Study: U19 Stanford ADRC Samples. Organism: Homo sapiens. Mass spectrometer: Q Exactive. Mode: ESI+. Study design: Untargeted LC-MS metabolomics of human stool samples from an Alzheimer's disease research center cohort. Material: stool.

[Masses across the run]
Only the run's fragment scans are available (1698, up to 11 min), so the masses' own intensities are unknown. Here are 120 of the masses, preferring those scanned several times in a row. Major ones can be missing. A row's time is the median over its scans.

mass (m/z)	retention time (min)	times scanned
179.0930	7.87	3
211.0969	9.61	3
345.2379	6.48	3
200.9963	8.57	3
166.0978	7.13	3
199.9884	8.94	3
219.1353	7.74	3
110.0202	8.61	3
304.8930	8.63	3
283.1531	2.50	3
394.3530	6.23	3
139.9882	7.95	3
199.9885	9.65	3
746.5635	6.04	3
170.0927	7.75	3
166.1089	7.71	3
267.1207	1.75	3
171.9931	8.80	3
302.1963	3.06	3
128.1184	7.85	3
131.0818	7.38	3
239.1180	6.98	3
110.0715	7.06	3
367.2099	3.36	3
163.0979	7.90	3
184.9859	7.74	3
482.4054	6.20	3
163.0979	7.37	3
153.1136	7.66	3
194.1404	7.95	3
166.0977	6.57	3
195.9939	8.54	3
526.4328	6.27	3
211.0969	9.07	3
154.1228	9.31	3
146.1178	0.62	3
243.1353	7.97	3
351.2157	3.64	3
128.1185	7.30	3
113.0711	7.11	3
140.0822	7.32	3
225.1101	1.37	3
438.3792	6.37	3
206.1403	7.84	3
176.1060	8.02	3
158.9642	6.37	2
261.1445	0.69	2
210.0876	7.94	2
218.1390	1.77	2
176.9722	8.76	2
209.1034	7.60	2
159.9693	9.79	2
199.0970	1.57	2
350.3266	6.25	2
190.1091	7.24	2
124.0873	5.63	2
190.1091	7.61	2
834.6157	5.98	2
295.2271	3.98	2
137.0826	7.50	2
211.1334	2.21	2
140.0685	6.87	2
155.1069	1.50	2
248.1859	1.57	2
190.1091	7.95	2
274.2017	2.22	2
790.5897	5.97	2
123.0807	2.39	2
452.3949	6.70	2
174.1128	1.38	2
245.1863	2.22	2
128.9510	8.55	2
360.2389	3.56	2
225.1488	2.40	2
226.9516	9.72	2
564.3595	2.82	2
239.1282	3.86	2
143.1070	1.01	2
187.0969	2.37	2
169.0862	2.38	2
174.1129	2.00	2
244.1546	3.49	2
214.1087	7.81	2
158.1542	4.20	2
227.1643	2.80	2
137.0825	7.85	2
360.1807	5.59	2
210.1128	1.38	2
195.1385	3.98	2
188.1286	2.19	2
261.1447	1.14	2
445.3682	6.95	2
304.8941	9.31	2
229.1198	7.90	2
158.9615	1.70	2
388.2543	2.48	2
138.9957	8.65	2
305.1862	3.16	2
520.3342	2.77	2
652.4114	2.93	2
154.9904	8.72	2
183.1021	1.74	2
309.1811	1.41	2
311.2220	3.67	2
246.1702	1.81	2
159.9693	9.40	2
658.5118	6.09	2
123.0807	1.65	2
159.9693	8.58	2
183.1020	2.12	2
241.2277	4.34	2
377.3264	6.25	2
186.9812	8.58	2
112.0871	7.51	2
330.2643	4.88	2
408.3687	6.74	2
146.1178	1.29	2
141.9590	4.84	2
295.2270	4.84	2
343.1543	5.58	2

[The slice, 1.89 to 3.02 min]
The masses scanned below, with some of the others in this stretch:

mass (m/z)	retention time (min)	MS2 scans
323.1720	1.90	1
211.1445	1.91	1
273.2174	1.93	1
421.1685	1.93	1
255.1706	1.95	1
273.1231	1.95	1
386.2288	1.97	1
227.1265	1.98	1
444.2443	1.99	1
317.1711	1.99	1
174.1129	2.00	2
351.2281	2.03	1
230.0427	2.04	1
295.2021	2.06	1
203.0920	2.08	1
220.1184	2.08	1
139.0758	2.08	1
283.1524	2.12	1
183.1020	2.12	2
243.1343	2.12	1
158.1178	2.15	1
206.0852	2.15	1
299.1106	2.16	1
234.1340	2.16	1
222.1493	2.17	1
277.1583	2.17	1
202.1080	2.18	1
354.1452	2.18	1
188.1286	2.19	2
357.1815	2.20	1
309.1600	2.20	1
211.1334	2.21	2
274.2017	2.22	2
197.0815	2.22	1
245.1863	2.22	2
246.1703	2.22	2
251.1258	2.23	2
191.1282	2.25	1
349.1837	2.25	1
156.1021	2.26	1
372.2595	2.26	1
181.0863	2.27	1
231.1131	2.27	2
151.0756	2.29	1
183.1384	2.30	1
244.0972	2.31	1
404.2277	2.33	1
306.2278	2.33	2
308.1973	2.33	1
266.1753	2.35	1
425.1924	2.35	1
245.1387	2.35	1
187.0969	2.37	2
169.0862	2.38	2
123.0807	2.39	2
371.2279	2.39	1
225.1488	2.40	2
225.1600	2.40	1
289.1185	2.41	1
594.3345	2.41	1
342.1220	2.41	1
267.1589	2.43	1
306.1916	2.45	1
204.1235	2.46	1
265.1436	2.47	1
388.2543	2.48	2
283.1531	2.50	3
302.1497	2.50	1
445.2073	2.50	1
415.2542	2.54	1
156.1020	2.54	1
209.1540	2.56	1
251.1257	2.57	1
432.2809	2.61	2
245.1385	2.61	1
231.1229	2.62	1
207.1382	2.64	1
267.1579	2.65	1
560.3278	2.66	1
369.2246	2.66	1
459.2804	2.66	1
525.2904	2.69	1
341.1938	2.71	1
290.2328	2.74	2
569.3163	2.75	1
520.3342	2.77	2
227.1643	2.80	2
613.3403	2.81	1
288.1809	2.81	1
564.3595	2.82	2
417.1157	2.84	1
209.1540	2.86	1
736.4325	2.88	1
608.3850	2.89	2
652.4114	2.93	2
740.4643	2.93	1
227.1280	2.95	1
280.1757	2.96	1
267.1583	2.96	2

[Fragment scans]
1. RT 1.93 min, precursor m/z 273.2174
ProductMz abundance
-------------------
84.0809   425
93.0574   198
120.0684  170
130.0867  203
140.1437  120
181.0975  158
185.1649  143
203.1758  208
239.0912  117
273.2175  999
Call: [M+H]+ of C14H28N2O3; a weak lead is Lys-C8:0, CCCCCCCC(=O)NC(CCCCN)C(=O)O or something close to it. Estimated probability 0.58.
Candidates for C14H28N2O3 [M+H]+, with the chance of each:
Lys-C8:0, CCCCCCCC(=O)NC(CCCCN)C(=O)O 0.10
CC(C)CCCCC(=O)NC(CCCCN)C(=O)O (in silico) 0.05
N(6)-(Octanoyl)lysine, CCCCCCCC(=O)NCCCCC(N)C(=O)O 0.04
not listed 0.81
Assigned peaks:
273.2175 C14H29N2O3+ (precursor)
203.1758 C10H23N2O2+ loss of C4H6O
185.1649 C10H21N2O+ loss of C4H8O2
140.1437 C9H18N+
130.0867 C6H12NO2+
120.0684 C7H8N2+•
93.0574 C6H7N+•
84.0809 C5H10N+

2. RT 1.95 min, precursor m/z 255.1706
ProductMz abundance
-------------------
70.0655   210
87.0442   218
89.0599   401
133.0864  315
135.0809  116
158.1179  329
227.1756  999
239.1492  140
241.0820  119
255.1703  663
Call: Ion formula probably C13H23N2O3+. Estimated probability 0.59.
Assigned peaks:
255.1703 C13H23N2O3+ (precursor)
227.1756 C12H23N2O2+ loss of CO
158.1179 C8H16NO2+ loss of C5H7NO
135.0809 C9H11O+
87.0442 C4H7O2+
70.0655 C4H8N+

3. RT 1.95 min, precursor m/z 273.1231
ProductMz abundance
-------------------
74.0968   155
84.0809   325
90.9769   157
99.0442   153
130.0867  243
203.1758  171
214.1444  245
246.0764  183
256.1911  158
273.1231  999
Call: By mass alone: 130.0867 C6H12NO2+, 99.0442 C5H7O2+, 84.0809 C5H10N+, 74.0968 C4H12N+. Often a marker: 84.0809 (lysine or pipecolate immonium); isomers are possible.

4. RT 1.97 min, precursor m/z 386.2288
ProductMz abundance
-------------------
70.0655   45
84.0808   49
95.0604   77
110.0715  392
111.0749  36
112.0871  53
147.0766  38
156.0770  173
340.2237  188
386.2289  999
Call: Ion formula probably C18H32N3O6+. Estimated probability 0.62. Class: Carboxylic acids and derivatives.
Assigned peaks:
386.2289 C18H32N3O6+ (precursor)
340.2237 C17H30N3O4+ loss of CH2O2
156.0770 C6H10N3O2+
147.0766 C5H11N2O3+
112.0871 C5H10N3+
110.0715 C5H8N3+
95.0604 C5H7N2+
84.0808 C5H10N+
70.0655 C4H8N+

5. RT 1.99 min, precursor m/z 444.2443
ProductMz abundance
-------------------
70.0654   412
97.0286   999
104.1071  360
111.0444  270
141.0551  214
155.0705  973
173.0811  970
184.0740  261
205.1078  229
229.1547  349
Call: Ion formula C18H38NO11+; adduct and structure open. Estimated probability 0.95. Class: Organooxygen compounds.
Assigned peaks:
205.1078 C9H17O5+
173.0811 C8H13O4+
155.0705 C8H11O3+
141.0551 C7H9O3+
111.0444 C6H7O2+
97.0286 C5H5O2+

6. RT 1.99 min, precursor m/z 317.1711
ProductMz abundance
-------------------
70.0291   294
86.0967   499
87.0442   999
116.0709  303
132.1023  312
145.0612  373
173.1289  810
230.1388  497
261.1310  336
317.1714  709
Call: Likely formula C14H24N2O6 ([M+H]+, ion C14H25N2O6+). Estimated probability 0.96. Class: Carboxylic acids and derivatives.
Candidates for C14H24N2O6 [M+H]+, with the chance of each:
4-(carboxymethylamino)-3-(octanoylamino)-4-oxobutanoic acid, CCCCCCCC(=O)NC(CC(=O)O)C(=O)NCC(=O)O 0.21
not listed 0.79
Assigned peaks:
317.1714 C14H25N2O6+ (precursor)
230.1388 C11H20NO4+ loss of C3H5NO2
173.1289 C8H17N2O2+
145.0612 C5H9N2O3+
132.1023 C6H14NO2+
116.0709 C5H10NO2+
87.0442 C4H7O2+
86.0967 C5H12N+
70.0291 C3H4NO+

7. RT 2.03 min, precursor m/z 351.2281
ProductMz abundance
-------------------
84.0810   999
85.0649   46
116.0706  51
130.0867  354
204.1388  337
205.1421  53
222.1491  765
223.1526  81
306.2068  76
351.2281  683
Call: Candidate ion formulas, none certain: C19H31N2O4+ 0.61. If right, neutral C19H30N2O4, [M+H]+. Assuming C19H31N2O4+: assigned ions: 306.2068 C18H28NO3+, 222.1491 C13H20NO2+, 204.1388 C13H18NO+, 130.0867 C6H12NO2+, 116.0706 C5H10NO2+, 85.0649 C5H9O+, 84.0810 C5H10N+.

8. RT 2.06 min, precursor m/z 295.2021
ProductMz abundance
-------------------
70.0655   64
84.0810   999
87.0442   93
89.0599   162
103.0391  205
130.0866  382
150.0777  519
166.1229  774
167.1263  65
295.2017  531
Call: Ion formula probably C16H27N2O3+. Estimated probability 0.76.
Assigned peaks:
295.2017 C16H27N2O3+ (precursor)
166.1229 C10H16NO+
130.0866 C6H12NO2+
103.0391 C4H7O3+
87.0442 C4H7O2+
84.0810 C5H10N+
70.0655 C4H8N+

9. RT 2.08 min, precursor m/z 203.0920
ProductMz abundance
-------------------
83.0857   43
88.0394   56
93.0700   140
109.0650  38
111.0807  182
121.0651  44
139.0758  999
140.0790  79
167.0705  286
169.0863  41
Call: Likely formula C9H14O5 ([M+H]+, ion C9H15O5+). Estimated probability 0.88.
Assigned peaks:
167.0705 C9H11O3+ loss of 2 H2O
139.0758 C8H11O2+ loss of CH2O2 + H2O
121.0651 C8H9O+
111.0807 C7H11O+ loss of C2H4O4
93.0700 C7H9+
83.0857 C6H11+

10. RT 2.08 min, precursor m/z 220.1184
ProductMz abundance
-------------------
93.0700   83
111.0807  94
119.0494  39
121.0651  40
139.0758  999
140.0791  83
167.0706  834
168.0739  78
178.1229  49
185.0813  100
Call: Appears at about the same time as scan 9, and the two masses fit one molecule, C9H14O5, as [M+H]+ there and [M+NH4]+ here. That would make the ion C9H18NO5+.
Candidates for C9H14O5 [M+NH4]+, with the chance of each:
4-oxononanedioic acid, O=C(O)CCCCC(=O)CCC(=O)O 0.11
5-oxononanedioic acid, O=C(O)CCCC(=O)CCCC(=O)O 0.05
not listed 0.84
Assigned peaks:
185.0813 C9H13O4+ loss of H2O + NH3
167.0706 C9H11O3+ loss of 2 H2O + NH3
139.0758 C8H11O2+
121.0651 C8H9O+
111.0807 C7H11O+
93.0700 C7H9+

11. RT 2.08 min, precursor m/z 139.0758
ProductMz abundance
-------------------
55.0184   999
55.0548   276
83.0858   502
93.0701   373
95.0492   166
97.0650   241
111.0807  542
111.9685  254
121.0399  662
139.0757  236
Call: Ion formula C8H11O2+; adduct and structure open. Possibly formed in the source. Estimated probability 0.95.
Assigned peaks:
139.0757 C8H11O2+ (precursor)
111.0807 C7H11O+ loss of CO
97.0650 C6H9O+ loss of C2H2O
95.0492 C6H7O+ loss of C2H4O
93.0701 C7H9+ loss of CH2O2
83.0858 C6H11+ loss of C2O2
55.0548 C4H7+ loss of C4H4O2
55.0184 C3H3O+ loss of C5H8O

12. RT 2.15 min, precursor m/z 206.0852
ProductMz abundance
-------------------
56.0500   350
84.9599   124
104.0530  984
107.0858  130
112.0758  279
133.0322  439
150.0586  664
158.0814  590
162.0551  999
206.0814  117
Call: [M+H]+ of C8H15NO3S, probably N-propanoyl-methionine, CCC(=O)NC(CCSC)C(=O)O. Estimated probability 0.73. Class: Carboxylic acids and derivatives.
Candidates for C8H15NO3S [M+H]+, with the chance of each:
N-propanoyl-methionine, CCC(=O)NC(CCSC)C(=O)O 0.73
not listed 0.27
Assigned peaks:
158.0814 C7H12NO3+ loss of CH4S
150.0586 C5H12NO2S+ (*NC(CCSC)C(=O)O)
133.0322 C5H9O2S+ (*C(CCSC)C(=O)O)
112.0758 C6H10NO+ loss of C2H6O2S
107.0858 C8H11+
104.0530 C4H10NS+
56.0500 C3H6N+

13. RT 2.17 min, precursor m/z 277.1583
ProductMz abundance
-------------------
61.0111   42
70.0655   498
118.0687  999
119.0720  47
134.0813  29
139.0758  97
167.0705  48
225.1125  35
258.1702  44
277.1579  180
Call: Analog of Met-Leu (CSCCC(N)C(=O)NC(CC(C)C)C(=O)O); mass difference +14.0157, +CH2. That gives C12H24N2O3S ([M+H]+). The link is tentative.
Assigned peaks:
277.1579 C12H25N2O3S+ (precursor)
118.0687 C5H12NS+
70.0655 C4H8N+
61.0111 C2H5S+

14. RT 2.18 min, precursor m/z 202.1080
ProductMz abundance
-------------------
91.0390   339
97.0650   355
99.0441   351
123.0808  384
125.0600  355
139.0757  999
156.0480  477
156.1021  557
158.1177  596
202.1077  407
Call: Ion formula probably C9H16NO4+. Estimated probability 0.63.
Assigned peaks:
202.1077 C9H16NO4+ (precursor)
158.1177 C8H16NO2+ loss of CO2
156.1021 C8H14NO2+ loss of CH2O2
139.0757 C8H11O2+ loss of CH5NO2
125.0600 C7H9O2+ loss of C2H7NO2
123.0808 C8H11O+ loss of CH5NO3
99.0441 C5H7O2+
97.0650 C6H9O+
91.0390 C3H7O3+

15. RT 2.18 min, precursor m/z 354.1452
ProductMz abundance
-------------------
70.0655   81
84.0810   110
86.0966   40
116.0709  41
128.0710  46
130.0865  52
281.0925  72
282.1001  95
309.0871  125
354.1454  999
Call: Ion formula probably C19H20N3O4+. Estimated probability 0.57.
Assigned peaks:
354.1454 C19H20N3O4+ (precursor)
309.0871 C17H13N2O4+ loss of C2H7N
282.1001 C16H14N2O3+•
281.0925 C16H13N2O3+ loss of C3H7NO
130.0865 C6H12NO2+
128.0710 C6H10NO2+
116.0709 C5H10NO2+
86.0966 C5H12N+
84.0810 C5H10N+
70.0655 C4H8N+

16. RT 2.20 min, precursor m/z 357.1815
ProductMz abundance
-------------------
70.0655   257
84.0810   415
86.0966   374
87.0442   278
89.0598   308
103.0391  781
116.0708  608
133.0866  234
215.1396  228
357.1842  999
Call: Candidate ion formulas, none certain: C20H25N2O4+ 0.83. If right, neutral C20H24N2O4, [M+H]+. Assuming C20H25N2O4+: fragments: 215.1396 C10H19N2O3+, 116.0708 C5H10NO2+, 103.0391 C4H7O3+, 87.0442 C4H7O2+, 86.0966 C5H12N+, 84.0810 C5H10N+, 70.0655 C4H8N+.

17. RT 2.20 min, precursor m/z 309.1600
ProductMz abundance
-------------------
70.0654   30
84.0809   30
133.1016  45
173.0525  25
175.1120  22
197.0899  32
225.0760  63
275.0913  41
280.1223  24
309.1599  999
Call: Ion formula probably C19H21N2O2+. A better scan would help confirm this. Estimated probability 0.79.
Assigned peaks:
309.1599 C19H21N2O2+ (precursor)
175.1120 C12H15O+
133.1016 C10H13+
84.0809 C5H10N+
70.0654 C4H8N+

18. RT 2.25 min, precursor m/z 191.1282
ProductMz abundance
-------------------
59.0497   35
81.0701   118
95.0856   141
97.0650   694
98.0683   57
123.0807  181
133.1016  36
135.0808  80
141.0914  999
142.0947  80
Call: Likely formula C9H18O4 ([M+H]+, ion C9H19O4+). Estimated probability 0.96.
Candidates for C9H18O4 [M+H]+, with the chance of each:
2-(methoxymethyl)-4,6-dimethyloxane-3,5-diol, COCC1OC(C)C(O)C(C)C1O 0.04
methyl (6S)-6,8-dihydroxyoctanoate, COC(=O)CCCCC(O)CCO 0.04
2-(methoxymethyl)-5,6-dimethyloxane-3,4-diol, COCC1OC(C)C(C)C(O)C1O 0.04
not listed 0.88
Assigned peaks:
141.0914 C8H13O2+
123.0807 C8H11O+
97.0650 C6H9O+
95.0856 C7H11+
81.0701 C6H9+

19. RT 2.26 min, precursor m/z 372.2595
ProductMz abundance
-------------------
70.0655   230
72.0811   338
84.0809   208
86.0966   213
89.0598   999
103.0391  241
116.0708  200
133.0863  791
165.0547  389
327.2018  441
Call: Losses from the precursor: C2H7N to 327.2018. By mass alone: 133.0863 C6H13O3+, 116.0708 C5H10NO2+, 103.0391 C4H7O3+, 89.0598 C4H9O2+, 86.0966 C5H12N+, 84.0809 C5H10N+, 72.0811 C4H10N+, 70.0655 C4H8N+. Often a marker: 133.0863 (polyethylene glycol unit), 89.0598 (polyethylene glycol unit), 86.0966 (leucine or isoleucine immonium); isomers are possible.

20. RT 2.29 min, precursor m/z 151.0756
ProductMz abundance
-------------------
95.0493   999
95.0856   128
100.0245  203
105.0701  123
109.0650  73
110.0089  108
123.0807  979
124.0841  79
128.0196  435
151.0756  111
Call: Ion formula C9H11O2+; adduct and structure open. Estimated probability 0.96.
Assigned peaks:
151.0756 C9H11O2+ (precursor)
123.0807 C8H11O+ loss of CO
109.0650 C7H9O+ loss of C2H2O
105.0701 C8H9+ loss of CH2O2
95.0856 C7H11+ loss of C2O2
95.0493 C6H7O+ loss of C3H4O

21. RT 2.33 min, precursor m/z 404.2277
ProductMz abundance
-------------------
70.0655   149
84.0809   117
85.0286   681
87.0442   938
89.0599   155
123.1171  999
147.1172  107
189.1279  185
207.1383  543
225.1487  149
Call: [M+NH4]+ of C19H30O8; a weak lead is CC(=O)C=C(O)C1=C(C)CC(OC2OC(CO)C(O)C(O)C2O)CC1(C)C or something close to it. Estimated probability 0.50. Class: Prenol lipids.
Candidates for C19H30O8 [M+NH4]+, with the chance of each:
CC(=O)C=C(O)C1=C(C)CC(OC2OC(CO)C(O)C(O)C2O)CC1(C)C 0.30
CC(=O)C=CC12OC1(C)CC(OC1OC(CO)C(O)C(O)C1O)CC2(C)C 0.05
Citroside A, CC(=O)C=C=C1C(C)(C)CC(O)CC1(C)OC1OC(CO)C(O)C(O)C1O 0.04
not listed 0.61
Assigned peaks:
225.1487 C13H21O3+
207.1383 C13H19O2+
189.1279 C13H17O+
147.1172 C11H15+
123.1171 C9H15+
89.0599 C4H9O2+
87.0442 C4H7O2+
85.0286 C4H5O2+

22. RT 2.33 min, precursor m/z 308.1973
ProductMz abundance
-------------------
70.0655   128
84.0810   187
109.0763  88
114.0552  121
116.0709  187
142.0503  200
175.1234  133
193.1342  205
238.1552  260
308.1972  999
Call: Ion formula C16H26N3O3+; adduct and structure open. A better scan would help confirm this. Estimated probability 0.95.
Assigned peaks:
308.1972 C16H26N3O3+ (precursor)
238.1552 C12H20N3O2+ loss of C4H6O
193.1342 C11H17N2O+
175.1234 C11H15N2+
142.0503 C6H8NO3+
116.0709 C5H10NO2+
114.0552 C5H8NO2+
109.0763 C6H9N2+
84.0810 C5H10N+
70.0655 C4H8N+

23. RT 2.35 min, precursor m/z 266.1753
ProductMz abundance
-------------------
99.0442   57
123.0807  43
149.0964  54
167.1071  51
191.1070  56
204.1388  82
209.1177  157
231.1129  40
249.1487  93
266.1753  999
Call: Ion formula C15H24NO3+; adduct and structure open. Estimated probability 0.99.
Assigned peaks:
266.1753 C15H24NO3+ (precursor)
249.1487 C15H21O3+ loss of NH3
209.1177 C12H17O3+ loss of C3H7N
204.1388 C13H18NO+ loss of C2H6O2
191.1070 C12H15O2+ loss of C3H9NO
167.1071 C10H15O2+ loss of C5H9NO
149.0964 C10H13O+
123.0807 C8H11O+
99.0442 C5H7O2+

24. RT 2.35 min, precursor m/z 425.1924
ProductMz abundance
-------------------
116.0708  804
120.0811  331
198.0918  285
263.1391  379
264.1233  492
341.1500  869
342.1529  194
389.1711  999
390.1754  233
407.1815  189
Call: Likely formula C20H28N2O8 ([M+H]+, ion C20H29N2O8+). Estimated probability 0.94. Class: Carboxylic acids and derivatives.
Candidates for C20H28N2O8 [M+H]+, with the chance of each:
O=C(CNC(Cc1ccccc1)C(=O)N1CCCC1C(=O)O)C(O)C(O)C(O)CO (in silico) 0.13
O=C(O)C1CCCN1C(=O)C(Cc1ccccc1)NCC1(O)OC(CO)C(O)C1O (in silico) 0.04
not listed 0.83
Assigned peaks:
407.1815 C20H27N2O7+ loss of H2O
389.1711 C20H25N2O6+ loss of 2 H2O
341.1500 C19H21N2O4+
264.1233 C14H18NO4+
263.1391 C14H19N2O3+
198.0918 C13H12NO+
120.0811 C8H10N+
116.0708 C5H10NO2+

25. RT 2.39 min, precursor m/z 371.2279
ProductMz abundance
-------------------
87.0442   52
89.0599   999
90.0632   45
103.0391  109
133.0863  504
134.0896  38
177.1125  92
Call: Octaethylene glycol, OCCOCCOCCOCCOCCOCCOCCOCCO; C16H34O9, [M+H]+. No standard was run. Estimated probability 0.91.
Candidates for C16H34O9 [M+H]+, with the chance of each:
Octaethylene glycol, OCCOCCOCCOCCOCCOCCOCCOCCO 0.91
not listed 0.09
Assigned peaks:
177.1125 C8H17O4+ (*CCOCCOCCOCCO)
133.0863 C6H13O3+ (*CCOCCOCCO)
103.0391 C4H7O3+
89.0599 C4H9O2+ (*CCOCCO)
87.0442 C4H7O2+

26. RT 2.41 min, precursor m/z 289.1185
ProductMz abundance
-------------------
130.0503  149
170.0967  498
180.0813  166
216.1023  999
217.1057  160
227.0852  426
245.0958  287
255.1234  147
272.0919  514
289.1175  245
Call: Ion formula C15H17N2O4+; adduct and structure open. Estimated probability 0.96. Class: Harmala alkaloids.
Assigned peaks:
289.1175 C15H17N2O4+ (precursor)
272.0919 C15H14NO4+ loss of NH3
216.1023 C13H14NO2+ loss of C2H3NO2
180.0813 C13H10N+
170.0967 C12H12N+
130.0503 C5H8NO3+

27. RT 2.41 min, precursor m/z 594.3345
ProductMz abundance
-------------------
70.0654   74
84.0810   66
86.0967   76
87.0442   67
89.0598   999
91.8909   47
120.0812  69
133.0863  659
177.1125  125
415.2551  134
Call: Likely formula C24H48O15 ([M+NH4]+, ion C24H52NO15+). Estimated probability 0.96. Class: Organooxygen compounds.
Candidates for C24H48O15 [M+NH4]+, with the chance of each:
OCCOCCOCCOCCOCCOCCOCCOCCOCCOC1OC(CO)C(O)C(O)C1O (in silico) 0.21
not listed 0.79
Assigned peaks:
415.2551 C18H39O10+
177.1125 C8H17O4+
133.0863 C6H13O3+
89.0598 C4H9O2+
87.0442 C4H7O2+

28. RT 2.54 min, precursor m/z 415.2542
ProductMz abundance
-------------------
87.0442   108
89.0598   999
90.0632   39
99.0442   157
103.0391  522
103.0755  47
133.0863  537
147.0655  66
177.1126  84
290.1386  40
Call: [M+H]+ of C18H38O10, probably Nonaethylene glycol, OCCOCCOCCOCCOCCOCCOCCOCCOCCO. Estimated probability 0.80. Class: Organooxygen compounds.
Candidates for C18H38O10 [M+H]+, with the chance of each:
Nonaethylene glycol, OCCOCCOCCOCCOCCOCCOCCOCCOCCO 0.80
not listed 0.20
Assigned peaks:
177.1126 C8H17O4+ (*CCOCCOCCOCCO)
147.0655 C6H11O4+
133.0863 C6H13O3+ (*CCOCCOCCO)
103.0755 C5H11O2+
103.0391 C4H7O3+
99.0442 C5H7O2+
89.0598 C4H9O2+ (*CCOCCO)
87.0442 C4H7O2+

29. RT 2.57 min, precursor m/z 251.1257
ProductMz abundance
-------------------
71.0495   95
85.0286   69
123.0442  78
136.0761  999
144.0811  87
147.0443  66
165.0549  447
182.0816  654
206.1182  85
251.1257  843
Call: Ion formula probably C12H20NaO4+. A better scan would help confirm this. Some main peaks are unassigned, so the spectrum may be mixed.

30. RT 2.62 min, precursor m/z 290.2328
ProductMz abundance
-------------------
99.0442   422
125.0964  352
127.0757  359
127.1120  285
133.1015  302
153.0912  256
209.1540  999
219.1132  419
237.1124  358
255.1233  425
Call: Ion formula probably C15H32NO4+. Estimated probability 0.61.
Assigned peaks:
209.1540 C13H21O2+
153.0912 C9H13O2+
133.1015 C10H13+
127.1120 C8H15O+
127.0757 C7H11O2+
125.0964 C8H13O+
99.0442 C5H7O2+

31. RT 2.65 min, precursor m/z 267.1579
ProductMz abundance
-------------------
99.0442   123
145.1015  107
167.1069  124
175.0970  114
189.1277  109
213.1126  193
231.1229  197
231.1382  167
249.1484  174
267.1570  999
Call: Ion formula probably C13H24NaO4+. A better scan would help confirm this. Estimated probability 0.69.
Assigned peaks:
267.1570 C13H24NaO4+ (precursor)
189.1277 C13H17O+
175.0970 C8H15O4+ loss of C5H9Na
167.1069 C10H15O2+
145.1015 C11H13+
99.0442 C5H7O2+

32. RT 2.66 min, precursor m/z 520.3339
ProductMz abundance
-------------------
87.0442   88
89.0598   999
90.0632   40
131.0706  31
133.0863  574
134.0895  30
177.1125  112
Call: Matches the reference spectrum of undecaethylene glycol. Formula C22H46O12, ion [M+NH4]+, structure OCCOCCOCCOCCOCCOCCOCCOCCOCCOCCOCCO.
Assigned peaks:
177.1125 C8H17O4+ (*CCOCCOCCOCCO)
133.0863 C6H13O3+ (*CCOCCOCCO)
131.0706 C6H11O3+
89.0598 C4H9O2+ (*CCOCCO)
87.0442 C4H7O2+

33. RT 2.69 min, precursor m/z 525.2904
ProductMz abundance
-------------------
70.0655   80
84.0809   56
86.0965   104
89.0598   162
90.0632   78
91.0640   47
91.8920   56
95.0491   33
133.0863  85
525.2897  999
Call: Comes out with scan 32, and the two masses fit one molecule, C22H46O12, as [M+NH4]+ there and [M+Na]+ here. From this scan alone: By mass alone: 133.0863 C6H13O3+, 95.0491 C6H7O+, 89.0598 C4H9O2+, 86.0965 C5H12N+, 84.0809 C5H10N+, 70.0655 C4H8N+. Often a marker: 133.0863 (polyethylene glycol unit), 89.0598 (polyethylene glycol unit), 86.0965 (leucine or isoleucine immonium); isomers are possible.

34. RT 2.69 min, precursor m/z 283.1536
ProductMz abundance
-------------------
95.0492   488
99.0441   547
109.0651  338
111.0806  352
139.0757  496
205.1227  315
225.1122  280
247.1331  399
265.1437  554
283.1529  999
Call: Losses from the precursor: H2O to 265.1437, 2 H2O to 247.1331. By mass alone: 139.0757 C8H11O2+, 111.0806 C7H11O+, 109.0651 C7H9O+, 99.0441 C5H7O2+, 95.0492 C6H7O+.

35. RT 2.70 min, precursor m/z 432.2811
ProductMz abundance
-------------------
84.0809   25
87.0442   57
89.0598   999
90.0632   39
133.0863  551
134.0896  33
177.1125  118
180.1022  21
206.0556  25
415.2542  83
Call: Appears at about the same time as scan 28, and the two masses fit one molecule, C18H38O10, as [M+H]+ there and [M+NH4]+ here. [M+NH4]+ of C18H38O10, probably Nonaethylene glycol, OCCOCCOCCOCCOCCOCCOCCOCCOCCO. Estimated probability 0.87.
Candidates for C18H38O10 [M+NH4]+, with the chance of each:
Nonaethylene glycol, OCCOCCOCCOCCOCCOCCOCCOCCOCCO 0.87
not listed 0.13
Assigned peaks:
415.2542 C18H39O10+ loss of NH3
177.1125 C8H17O4+ (*CCOCCOCCOCCO)
133.0863 C6H13O3+ (*CCOCCOCCO)
89.0598 C4H9O2+ (*CCOCCO)
87.0442 C4H7O2+

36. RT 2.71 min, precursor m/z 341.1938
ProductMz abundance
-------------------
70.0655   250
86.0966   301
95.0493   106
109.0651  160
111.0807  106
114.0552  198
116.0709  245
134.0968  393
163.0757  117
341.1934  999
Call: By mass alone: 134.0968 C9H12N+, 116.0709 C5H10NO2+, 114.0552 C5H8NO2+, 111.0807 C7H11O+, 109.0651 C7H9O+, 95.0493 C6H7O+, 86.0966 C5H12N+, 70.0655 C4H8N+. Often a marker: 86.0966 (leucine or isoleucine immonium), 70.0655 (proline immonium); isomers are possible.

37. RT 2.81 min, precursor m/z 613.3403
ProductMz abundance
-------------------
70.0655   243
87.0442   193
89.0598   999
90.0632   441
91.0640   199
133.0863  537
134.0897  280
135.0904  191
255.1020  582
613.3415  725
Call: By mass alone: 133.0863 C6H13O3+, 89.0598 C4H9O2+, 87.0442 C4H7O2+, 70.0655 C4H8N+. Often a marker: 133.0863 (polyethylene glycol unit), 89.0598 (polyethylene glycol unit), 70.0655 (proline immonium); isomers are possible.

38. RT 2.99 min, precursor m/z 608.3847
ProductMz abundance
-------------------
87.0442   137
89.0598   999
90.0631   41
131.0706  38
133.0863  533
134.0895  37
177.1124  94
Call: Tentative: HO-PEG13-OH (C26H54O14, [M+NH4]+), O(CCOCCOCCOCCOCCO)CCOCCOCCOCCOCCOCCOCCOCCO, or a close isomer.
Assigned peaks:
177.1124 C8H17O4+
133.0863 C6H13O3+
89.0598 C4H9O2+
87.0442 C4H7O2+

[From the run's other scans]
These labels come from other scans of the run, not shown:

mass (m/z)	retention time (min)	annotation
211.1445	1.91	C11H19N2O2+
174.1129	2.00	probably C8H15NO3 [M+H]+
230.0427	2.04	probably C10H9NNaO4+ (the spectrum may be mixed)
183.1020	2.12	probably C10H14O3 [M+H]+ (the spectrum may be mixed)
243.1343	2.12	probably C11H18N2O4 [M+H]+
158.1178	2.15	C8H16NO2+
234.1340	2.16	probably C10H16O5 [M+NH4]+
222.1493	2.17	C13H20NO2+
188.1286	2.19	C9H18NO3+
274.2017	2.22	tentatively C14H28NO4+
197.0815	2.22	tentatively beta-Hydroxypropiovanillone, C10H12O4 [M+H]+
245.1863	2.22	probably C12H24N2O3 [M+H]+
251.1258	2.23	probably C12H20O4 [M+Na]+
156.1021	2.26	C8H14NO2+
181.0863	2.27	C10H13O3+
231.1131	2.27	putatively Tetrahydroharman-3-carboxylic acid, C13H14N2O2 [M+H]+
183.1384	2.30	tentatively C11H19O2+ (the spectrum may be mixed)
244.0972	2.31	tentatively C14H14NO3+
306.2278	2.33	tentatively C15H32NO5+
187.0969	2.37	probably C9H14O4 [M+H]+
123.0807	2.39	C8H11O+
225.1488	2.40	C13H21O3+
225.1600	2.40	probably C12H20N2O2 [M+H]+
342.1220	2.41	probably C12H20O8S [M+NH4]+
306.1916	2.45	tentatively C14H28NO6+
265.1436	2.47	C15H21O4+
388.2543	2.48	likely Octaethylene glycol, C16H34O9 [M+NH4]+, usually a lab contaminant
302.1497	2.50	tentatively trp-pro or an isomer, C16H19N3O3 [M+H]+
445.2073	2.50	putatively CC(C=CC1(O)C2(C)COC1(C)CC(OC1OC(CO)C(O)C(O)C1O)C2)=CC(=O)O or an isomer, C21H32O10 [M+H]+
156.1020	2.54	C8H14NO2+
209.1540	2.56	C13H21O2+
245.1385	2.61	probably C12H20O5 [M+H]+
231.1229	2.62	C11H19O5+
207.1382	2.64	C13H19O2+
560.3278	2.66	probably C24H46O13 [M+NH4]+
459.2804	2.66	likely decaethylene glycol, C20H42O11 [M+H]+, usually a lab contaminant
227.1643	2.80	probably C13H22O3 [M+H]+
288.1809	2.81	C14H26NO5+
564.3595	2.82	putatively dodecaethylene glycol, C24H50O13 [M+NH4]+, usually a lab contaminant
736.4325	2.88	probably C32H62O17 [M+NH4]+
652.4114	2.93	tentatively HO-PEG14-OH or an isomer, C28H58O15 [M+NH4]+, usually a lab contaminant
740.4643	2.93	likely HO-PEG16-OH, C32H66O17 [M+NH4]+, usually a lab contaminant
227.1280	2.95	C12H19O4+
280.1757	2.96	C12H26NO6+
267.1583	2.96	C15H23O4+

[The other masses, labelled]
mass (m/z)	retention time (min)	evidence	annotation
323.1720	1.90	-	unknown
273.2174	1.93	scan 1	tentatively Lys-C8:0 or an isomer, C14H28N2O3 [M+H]+
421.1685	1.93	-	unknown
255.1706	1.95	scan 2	tentatively C13H23N2O3+
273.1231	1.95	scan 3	unknown
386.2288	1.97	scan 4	tentatively C18H32N3O6+
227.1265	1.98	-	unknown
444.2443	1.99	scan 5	C18H38NO11+
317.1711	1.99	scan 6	probably C14H24N2O6 [M+H]+
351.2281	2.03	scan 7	unknown
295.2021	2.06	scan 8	tentatively C16H27N2O3+
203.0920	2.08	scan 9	probably C9H14O5 [M+H]+
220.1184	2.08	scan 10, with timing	probably [M+NH4]+ of the molecule that gives 203.0920 (C9H14O5)
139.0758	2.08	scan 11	probably C8H11O2+
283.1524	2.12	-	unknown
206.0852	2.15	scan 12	likely N-propanoyl-methionine, C8H15NO3S [M+H]+
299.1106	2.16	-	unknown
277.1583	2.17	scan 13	probably C12H24N2O3S [M+H]+
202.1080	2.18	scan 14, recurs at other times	tentatively C9H16NO4+ (perhaps background, or a peak's tail)
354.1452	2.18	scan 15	tentatively C19H20N3O4+
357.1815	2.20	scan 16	unknown
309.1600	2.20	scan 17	tentatively C19H21N2O2+
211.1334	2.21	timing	probably [M+H-H2O]+ of the molecule that gives 251.1258 (C12H20O4)
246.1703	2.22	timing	probably [M+NH4]+ of the molecule that gives 251.1258 (C12H20O4)
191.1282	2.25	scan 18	probably C9H18O4 [M+H]+
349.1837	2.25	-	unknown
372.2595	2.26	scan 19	unknown
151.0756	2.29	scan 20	C9H11O2+
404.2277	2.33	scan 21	tentatively CC(=O)C=C(O)C1=C(C)CC(OC2OC(CO)C(O)C(O)C2O)CC1(C)C or an isomer, C19H30O8 [M+NH4]+
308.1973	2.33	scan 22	probably C16H26N3O3+
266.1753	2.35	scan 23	C15H24NO3+
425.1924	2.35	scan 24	probably C20H28N2O8 [M+H]+
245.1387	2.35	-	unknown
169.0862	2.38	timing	probably [M+H-H2O]+ of the molecule that gives 187.0969 (C9H14O4)
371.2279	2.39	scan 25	Octaethylene glycol, C16H34O9 [M+H]+, usually a lab contaminant
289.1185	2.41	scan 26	C15H17N2O4+
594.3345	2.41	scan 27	probably C24H48O15 [M+NH4]+
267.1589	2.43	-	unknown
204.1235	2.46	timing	probably [M+NH4]+ of the molecule that gives 187.0969 (C9H14O4)
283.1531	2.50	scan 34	unknown
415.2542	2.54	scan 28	likely Nonaethylene glycol, C18H38O10 [M+H]+, usually a lab contaminant
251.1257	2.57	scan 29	tentatively C12H20NaO4+ (the spectrum may be mixed)
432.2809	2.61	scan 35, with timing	probably [M+NH4]+ of the molecule that gives 415.2542 (likely Nonaethylene glycol), usually a lab contaminant
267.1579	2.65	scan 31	tentatively C13H24NaO4+
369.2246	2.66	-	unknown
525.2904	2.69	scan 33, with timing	probably [M+Na]+ of the molecule that gives 520.3342 (putatively undecaethylene glycol), usually a lab contaminant
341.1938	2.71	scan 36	unknown
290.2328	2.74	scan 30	tentatively C15H32NO4+
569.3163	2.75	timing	probably [M+Na]+ of the molecule that gives 564.3595 (putatively dodecaethylene glycol), usually a lab contaminant
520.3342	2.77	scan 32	putatively undecaethylene glycol, C22H46O12 [M+NH4]+, usually a lab contaminant
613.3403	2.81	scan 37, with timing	probably [M+Na]+ of the molecule that gives 608.3850 (tentatively HO-PEG13-OH or an isomer), usually a lab contaminant
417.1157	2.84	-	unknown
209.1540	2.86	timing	probably [M+H-H2O]+ of the molecule that gives 227.1643 (C13H22O3)
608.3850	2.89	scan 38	tentatively HO-PEG13-OH or an isomer, C26H54O14 [M+NH4]+, usually a lab contaminant

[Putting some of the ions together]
- At 2.08 min, 2 masses probably come from one molecule, C9H14O5: 203.0920 [M+H]+ and 220.1184 [M+NH4]+.
- At 2.23 min, 3 masses probably come from one molecule, C12H20O4: 251.1258 [M+Na]+, 246.1703 [M+NH4]+ and 211.1334 [M+H-H2O]+.
- At 2.37 min, 3 masses probably come from one molecule, C9H14O4: 187.0969 [M+H]+, 204.1235 [M+NH4]+ and 169.0862 [M+H-H2O]+.
- At 2.54 min, 2 masses probably come from one molecule, likely Nonaethylene glycol (C18H38O10), usually a lab contaminant: 415.2542 [M+H]+ and 432.2809 [M+NH4]+.
- At 2.77 min, 2 masses probably come from one molecule, putatively undecaethylene glycol (C22H46O12), usually a lab contaminant: 520.3342 [M+NH4]+ and 525.2904 [M+Na]+.
- At 2.80 min, 2 masses probably come from one molecule, C13H22O3: 227.1643 [M+H]+ and 209.1540 [M+H-H2O]+.
- At 2.82 min, 2 masses probably come from one molecule, putatively dodecaethylene glycol (C24H50O13), usually a lab contaminant: 564.3595 [M+NH4]+ and 569.3163 [M+Na]+.
- At 2.89 min, 2 masses probably come from one molecule, tentatively HO-PEG13-OH or an isomer (C26H54O14), usually a lab contaminant: 608.3850 [M+NH4]+ and 613.3403 [M+Na]+.